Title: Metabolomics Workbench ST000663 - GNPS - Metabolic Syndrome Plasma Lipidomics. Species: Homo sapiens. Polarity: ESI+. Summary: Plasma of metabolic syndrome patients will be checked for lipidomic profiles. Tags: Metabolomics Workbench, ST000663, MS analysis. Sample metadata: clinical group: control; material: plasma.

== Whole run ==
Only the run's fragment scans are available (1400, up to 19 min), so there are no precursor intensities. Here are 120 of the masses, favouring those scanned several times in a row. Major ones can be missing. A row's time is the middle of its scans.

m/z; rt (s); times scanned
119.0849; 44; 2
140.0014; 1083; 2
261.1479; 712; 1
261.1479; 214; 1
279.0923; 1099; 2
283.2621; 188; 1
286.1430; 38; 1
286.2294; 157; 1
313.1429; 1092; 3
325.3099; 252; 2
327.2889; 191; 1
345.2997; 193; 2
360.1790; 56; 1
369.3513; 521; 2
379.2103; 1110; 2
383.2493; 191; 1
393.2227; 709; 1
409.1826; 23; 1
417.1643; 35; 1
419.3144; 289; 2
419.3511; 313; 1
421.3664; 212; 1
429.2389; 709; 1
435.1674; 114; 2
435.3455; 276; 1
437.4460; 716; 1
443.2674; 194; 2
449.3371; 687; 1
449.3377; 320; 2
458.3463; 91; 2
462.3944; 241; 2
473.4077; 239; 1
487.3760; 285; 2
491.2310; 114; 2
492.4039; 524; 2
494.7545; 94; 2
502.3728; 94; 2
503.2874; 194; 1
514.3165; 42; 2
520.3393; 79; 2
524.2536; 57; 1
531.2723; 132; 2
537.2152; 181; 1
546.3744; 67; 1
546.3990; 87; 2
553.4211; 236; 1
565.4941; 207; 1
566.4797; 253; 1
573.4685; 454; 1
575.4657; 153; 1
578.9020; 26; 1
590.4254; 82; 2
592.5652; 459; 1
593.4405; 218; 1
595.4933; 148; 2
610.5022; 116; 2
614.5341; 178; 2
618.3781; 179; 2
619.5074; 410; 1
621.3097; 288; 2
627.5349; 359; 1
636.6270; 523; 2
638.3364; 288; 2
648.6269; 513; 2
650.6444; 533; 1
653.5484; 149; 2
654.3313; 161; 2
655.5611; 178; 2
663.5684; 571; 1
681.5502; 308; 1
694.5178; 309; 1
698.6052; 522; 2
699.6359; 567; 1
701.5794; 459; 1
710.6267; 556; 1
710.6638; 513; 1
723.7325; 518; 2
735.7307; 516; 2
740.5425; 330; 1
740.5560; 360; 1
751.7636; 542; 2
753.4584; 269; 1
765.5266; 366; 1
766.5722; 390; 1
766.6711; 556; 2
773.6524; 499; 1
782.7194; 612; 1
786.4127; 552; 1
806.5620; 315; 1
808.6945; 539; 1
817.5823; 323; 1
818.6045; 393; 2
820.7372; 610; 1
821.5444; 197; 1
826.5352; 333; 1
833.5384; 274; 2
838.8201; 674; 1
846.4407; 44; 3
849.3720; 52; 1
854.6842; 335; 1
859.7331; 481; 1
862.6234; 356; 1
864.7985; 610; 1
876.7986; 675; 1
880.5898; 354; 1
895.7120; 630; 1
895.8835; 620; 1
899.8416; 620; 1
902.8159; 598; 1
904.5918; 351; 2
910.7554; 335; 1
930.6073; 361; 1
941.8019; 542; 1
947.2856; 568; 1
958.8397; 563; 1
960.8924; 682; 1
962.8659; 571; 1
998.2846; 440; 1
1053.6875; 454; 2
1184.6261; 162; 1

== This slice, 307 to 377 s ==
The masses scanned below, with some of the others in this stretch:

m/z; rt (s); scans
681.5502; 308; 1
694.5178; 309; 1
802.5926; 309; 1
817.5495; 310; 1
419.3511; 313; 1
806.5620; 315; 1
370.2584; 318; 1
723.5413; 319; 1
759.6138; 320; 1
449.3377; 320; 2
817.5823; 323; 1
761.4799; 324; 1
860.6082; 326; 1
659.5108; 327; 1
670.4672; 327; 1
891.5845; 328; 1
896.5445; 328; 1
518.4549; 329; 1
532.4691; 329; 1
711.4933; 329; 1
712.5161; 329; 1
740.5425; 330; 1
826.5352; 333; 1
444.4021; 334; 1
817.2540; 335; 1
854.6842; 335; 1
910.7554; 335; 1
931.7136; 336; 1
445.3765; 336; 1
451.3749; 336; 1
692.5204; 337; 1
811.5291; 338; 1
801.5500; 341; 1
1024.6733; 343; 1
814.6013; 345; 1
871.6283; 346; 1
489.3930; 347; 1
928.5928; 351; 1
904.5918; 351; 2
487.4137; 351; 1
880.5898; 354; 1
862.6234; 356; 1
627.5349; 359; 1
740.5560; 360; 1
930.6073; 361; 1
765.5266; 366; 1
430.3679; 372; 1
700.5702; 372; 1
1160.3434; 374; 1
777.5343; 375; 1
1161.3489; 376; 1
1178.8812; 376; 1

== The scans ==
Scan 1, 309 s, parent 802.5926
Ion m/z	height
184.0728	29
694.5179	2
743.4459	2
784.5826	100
Likely the lipid PC 36:2;O (C44H84NO9P, [M+H]+). This scan alone may not settle the call. Estimated probability 0.74.
Peak assignments:
  m/z 784.5826 C44H83NO8P+
  m/z 184.0728 C5H15NO4P+

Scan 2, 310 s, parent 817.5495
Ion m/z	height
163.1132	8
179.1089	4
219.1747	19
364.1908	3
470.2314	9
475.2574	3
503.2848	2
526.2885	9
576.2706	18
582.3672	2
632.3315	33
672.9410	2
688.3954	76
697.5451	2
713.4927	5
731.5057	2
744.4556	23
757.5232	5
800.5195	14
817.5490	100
Best ion formula, uncertain: C48H73N4O7+. This scan alone may not settle the call. Estimated probability 0.64.
Peak assignments:
  m/z 817.5490 C48H73N4O7+ precursor
  m/z 800.5195 C48H70N3O7+
  m/z 713.4927 C45H65N2O5+
  m/z 688.3954 C40H54N3O7+
  m/z 632.3315 C36H46N3O7+
  m/z 576.2706 C32H38N3O7+
  m/z 219.1747 C15H23O+

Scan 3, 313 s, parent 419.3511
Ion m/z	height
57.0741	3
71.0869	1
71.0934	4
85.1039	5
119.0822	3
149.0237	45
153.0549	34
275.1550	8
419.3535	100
Best ion formula, uncertain: C27H47O3+. The call may need more than this one scan.

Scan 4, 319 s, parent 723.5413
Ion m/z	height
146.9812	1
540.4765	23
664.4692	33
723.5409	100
A weak lead: SM 34:2;O2, C39H77N2O6P, [M+Na]+. Estimated probability 0.55.
Peak assignments:
  m/z 723.5409 C39H77N2NaO6P+ precursor
  m/z 664.4692 C36H68NNaO6P+

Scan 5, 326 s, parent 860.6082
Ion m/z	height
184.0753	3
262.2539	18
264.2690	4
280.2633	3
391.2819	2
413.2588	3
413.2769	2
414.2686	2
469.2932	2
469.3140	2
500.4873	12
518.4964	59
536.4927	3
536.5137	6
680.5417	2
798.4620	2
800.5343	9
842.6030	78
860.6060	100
A weak lead: Hex2Cer 34:2;O2, C46H85NO13, [M+H]+. Estimated probability 0.80.
Peak assignments:
  m/z 860.6060 C46H86NO13+ precursor
  m/z 842.6030 C46H84NO12+
  m/z 518.4964 C34H64NO2+
  m/z 280.2633 C18H34NO+
  m/z 264.2690 C18H34N+
  m/z 262.2539 C18H32N+

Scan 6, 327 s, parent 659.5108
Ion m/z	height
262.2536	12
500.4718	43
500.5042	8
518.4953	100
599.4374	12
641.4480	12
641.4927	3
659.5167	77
Likely the lipid PE-Cer 34:2;O2 (C36H71N2O6P, [M+H]+). This scan alone may not settle the call. Estimated probability 0.86.
Peak assignments:
  m/z 659.5167 C36H72N2O6P+ precursor
  m/z 518.4953 C34H64NO2+
  m/z 500.5042 C31H66NO3+
  m/z 262.2536 C18H32N+

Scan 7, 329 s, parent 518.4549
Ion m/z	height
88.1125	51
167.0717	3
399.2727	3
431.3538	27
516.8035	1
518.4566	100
Ranked ion formulas (unconfirmed): C33H60NO3+ 0.72. The first would be C33H59NO3 as [M+H]+. Under C33H60NO3+: fragment formulas: 431.3538 C28H47O3+, 88.1125 C5H14N+.

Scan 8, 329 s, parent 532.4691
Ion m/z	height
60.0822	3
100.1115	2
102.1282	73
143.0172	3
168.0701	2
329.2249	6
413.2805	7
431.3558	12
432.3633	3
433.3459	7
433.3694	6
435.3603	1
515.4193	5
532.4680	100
Low-mass fragments fit 102.1282 C6H16N+. Ranked ion formulas (unconfirmed): C34H62NO3+ 0.16.

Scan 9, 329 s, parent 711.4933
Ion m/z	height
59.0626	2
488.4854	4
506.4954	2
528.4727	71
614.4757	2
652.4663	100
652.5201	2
Best ion formula, uncertain: C42H67N2O7+. This ion alone may not settle the call.

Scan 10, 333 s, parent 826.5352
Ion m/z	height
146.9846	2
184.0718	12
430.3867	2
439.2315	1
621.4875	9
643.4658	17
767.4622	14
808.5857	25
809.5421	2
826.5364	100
Composition C46H78NNaO8P+; not identified further. Estimated probability 0.99.
Peak assignments:
  m/z 826.5364 C46H78NNaO8P+ precursor
  m/z 767.4622 C43H69NaO8P+
  m/z 146.9846 C4H4O4P+

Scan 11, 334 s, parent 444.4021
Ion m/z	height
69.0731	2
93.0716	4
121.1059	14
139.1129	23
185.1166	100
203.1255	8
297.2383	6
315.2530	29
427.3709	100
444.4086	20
Best ion formula, uncertain: C26H54NO4+. This ion alone may not settle the call. Estimated probability 0.74.
Peak assignments:
  m/z 444.4086 C26H54NO4+ precursor
  m/z 315.2530 C18H35O4+
  m/z 185.1166 C10H17O3+
  m/z 139.1129 C9H15O+

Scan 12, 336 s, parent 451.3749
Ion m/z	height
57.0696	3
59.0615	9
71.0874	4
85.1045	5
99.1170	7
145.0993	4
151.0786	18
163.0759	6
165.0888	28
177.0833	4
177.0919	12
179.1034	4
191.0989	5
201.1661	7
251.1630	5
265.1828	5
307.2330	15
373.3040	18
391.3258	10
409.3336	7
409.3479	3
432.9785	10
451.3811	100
Low-mass fragments fit 99.1170 C7H15+, 57.0696 C4H9+.

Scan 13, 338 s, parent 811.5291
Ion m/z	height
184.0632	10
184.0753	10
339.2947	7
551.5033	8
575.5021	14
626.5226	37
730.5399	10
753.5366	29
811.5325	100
Likely the lipid PS 38:5 (C44H76NO10P, [M+H]+). What was isolated is the M+1 isotope of that ion. Estimated probability 0.72.

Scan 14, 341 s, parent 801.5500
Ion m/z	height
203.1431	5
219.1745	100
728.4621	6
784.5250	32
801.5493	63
Tentatively Irganox 3114, CC(C)(C)c1cc(Cn2c(=O)n(Cc3cc(C(C)(C)C)c(O)c(C(C)(C)C)c3)c(=O)n(Cc3cc(C(C)(C)C)c(O)c(C(C)(C)C)c3)c2=O)cc(C(C)(C)C)c1O (C48H69N3O6, [M+NH4]+). Estimated probability 0.66.
Possible structures for C48H69N3O6 [M+NH4]+ (probability):
  Irganox 3114, CC(C)(C)c1cc(Cn2c(=O)n(Cc3cc(C(C)(C)C)c(O)c(C(C)(C)C)c3)c(=O)n(Cc3cc(C(C)(C)C)c(O)c(C(C)(C)C)c3)c2=O)cc(C(C)(C)C)c1O 66%
  other 34%
Peak assignments:
  m/z 801.5493 C48H73N4O6+ precursor
  m/z 784.5250 C48H70N3O6+
  m/z 728.4621 C44H62N3O6+
  m/z 219.1745 C15H23O+
  m/z 203.1431 C14H19O+

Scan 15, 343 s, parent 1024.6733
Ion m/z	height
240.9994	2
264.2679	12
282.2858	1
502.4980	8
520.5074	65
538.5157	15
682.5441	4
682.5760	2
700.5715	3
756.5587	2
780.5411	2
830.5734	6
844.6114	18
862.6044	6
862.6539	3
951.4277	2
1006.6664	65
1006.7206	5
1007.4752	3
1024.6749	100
Likely formula C52H97NO18 ([M+H]+, ion C52H98NO18+). Estimated probability 0.97. Likely class: Sphingolipids.
Possible structures for C52H97NO18 [M+H]+ (probability):
  CCCCCCCCCCCCCC=CC(O)C(COC1OC(CO)C(OC2OC(CO)C(OC3OC(CO)C(O)C(O)C3O)C(O)C2O)C(O)C1O)NC(=O)CCCCCCCCCCCCCCC 27%
  iGb3Cer d18:1/16:0, CCCCCCCCCCCCCC=CC(O)C(COC1OC(CO)C(OC2OC(CO)C(O)C(OC3OC(CO)C(O)C(O)C3O)C2O)C(O)C1O)NC(=O)CCCCCCCCCCCCCCC 7%
  CCCCCCCCCCCCCC=CC(O)C(COC1OC(COC2OC(COC3OC(CO)C(O)C(O)C3O)C(O)C(O)C2O)C(O)C(O)C1O)NC(=O)CCCCCCCCCCCCCCC 4%
  other 62%
Peak assignments:
  m/z 1024.6749 C52H98NO18+ precursor
  m/z 1006.6664 C52H96NO17+
  m/z 862.6044 C49H84NO11+
  m/z 700.5715 C40H78NO8+
  m/z 502.4980 C34H64NO+
  m/z 264.2679 C18H34N+

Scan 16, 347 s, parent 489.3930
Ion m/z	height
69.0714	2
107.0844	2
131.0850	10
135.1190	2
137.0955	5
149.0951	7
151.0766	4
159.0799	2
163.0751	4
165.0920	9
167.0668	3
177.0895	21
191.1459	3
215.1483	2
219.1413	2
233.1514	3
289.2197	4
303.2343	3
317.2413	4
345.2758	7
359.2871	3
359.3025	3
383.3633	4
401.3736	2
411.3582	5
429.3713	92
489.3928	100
Best ion formula, uncertain: C31H53O4+. This scan alone may not settle the call.

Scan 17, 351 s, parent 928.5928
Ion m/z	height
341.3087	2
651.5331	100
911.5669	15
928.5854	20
A weak lead: PI 40:6, C49H83O13P, [M+NH4]+. Estimated probability 0.58.
Peak assignments:
  m/z 928.5854 C49H87NO13P+ precursor
  m/z 911.5669 C49H84O13P+

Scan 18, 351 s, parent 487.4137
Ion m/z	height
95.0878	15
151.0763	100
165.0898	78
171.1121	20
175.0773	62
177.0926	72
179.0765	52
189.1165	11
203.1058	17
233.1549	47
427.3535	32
Best ion formula, uncertain: C32H55O3+. This scan alone may not settle the call.

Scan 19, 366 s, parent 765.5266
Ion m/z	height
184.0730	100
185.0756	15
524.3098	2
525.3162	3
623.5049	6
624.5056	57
Best ion formula, uncertain: C43H75NO8P+. What was isolated is the M+1 isotope of that ion. Estimated probability 0.67.

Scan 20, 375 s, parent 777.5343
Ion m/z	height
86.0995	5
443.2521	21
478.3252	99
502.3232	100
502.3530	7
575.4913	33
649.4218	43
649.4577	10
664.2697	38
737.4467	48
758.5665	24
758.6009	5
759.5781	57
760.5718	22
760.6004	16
Best ion formula, uncertain: C40H78N2O10P+. This scan alone may not settle the call.

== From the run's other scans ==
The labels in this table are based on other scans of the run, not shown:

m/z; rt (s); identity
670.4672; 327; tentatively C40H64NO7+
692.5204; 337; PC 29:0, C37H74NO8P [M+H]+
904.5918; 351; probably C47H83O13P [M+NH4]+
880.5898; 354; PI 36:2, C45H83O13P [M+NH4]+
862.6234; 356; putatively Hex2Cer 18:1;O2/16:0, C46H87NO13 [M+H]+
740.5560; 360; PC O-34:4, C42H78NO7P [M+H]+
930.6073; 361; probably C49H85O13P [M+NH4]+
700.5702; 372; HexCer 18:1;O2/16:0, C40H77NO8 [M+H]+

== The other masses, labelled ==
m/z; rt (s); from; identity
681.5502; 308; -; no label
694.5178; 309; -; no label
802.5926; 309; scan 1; likely PC 36:2;O, C44H84NO9P [M+H]+
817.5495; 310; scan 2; tentatively C48H73N4O7+
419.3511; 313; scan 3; tentatively C27H47O3+
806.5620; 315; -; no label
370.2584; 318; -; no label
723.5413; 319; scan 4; tentatively SM 34:2;O2, C39H77N2O6P [M+Na]+
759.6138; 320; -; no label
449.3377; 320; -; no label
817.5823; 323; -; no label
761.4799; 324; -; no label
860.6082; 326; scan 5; tentatively Hex2Cer 34:2;O2, C46H85NO13 [M+H]+
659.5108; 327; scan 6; likely PE-Cer 34:2;O2, C36H71N2O6P [M+H]+
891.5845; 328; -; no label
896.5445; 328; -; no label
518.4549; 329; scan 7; no label
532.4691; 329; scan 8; no label
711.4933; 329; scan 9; tentatively C42H67N2O7+
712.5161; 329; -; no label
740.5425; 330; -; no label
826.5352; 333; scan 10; C46H78NNaO8P+
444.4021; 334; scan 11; tentatively C26H54NO4+
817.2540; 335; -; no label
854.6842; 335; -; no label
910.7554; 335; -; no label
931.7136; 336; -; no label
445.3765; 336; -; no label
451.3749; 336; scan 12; no label
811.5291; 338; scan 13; perhaps an isotope peak of C44H77NO10P+
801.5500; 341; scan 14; tentatively Irganox 3114, C48H69N3O6 [M+NH4]+, usually a lab contaminant
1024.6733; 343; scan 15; probably C52H97NO18 [M+H]+
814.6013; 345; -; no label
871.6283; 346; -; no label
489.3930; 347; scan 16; tentatively C31H53O4+
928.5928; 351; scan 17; tentatively PI 40:6, C49H83O13P [M+NH4]+
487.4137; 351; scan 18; tentatively C32H55O3+
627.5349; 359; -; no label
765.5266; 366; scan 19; perhaps an isotope peak of C43H75NO8P+
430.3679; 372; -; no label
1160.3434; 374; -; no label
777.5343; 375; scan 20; tentatively C40H78N2O10P+
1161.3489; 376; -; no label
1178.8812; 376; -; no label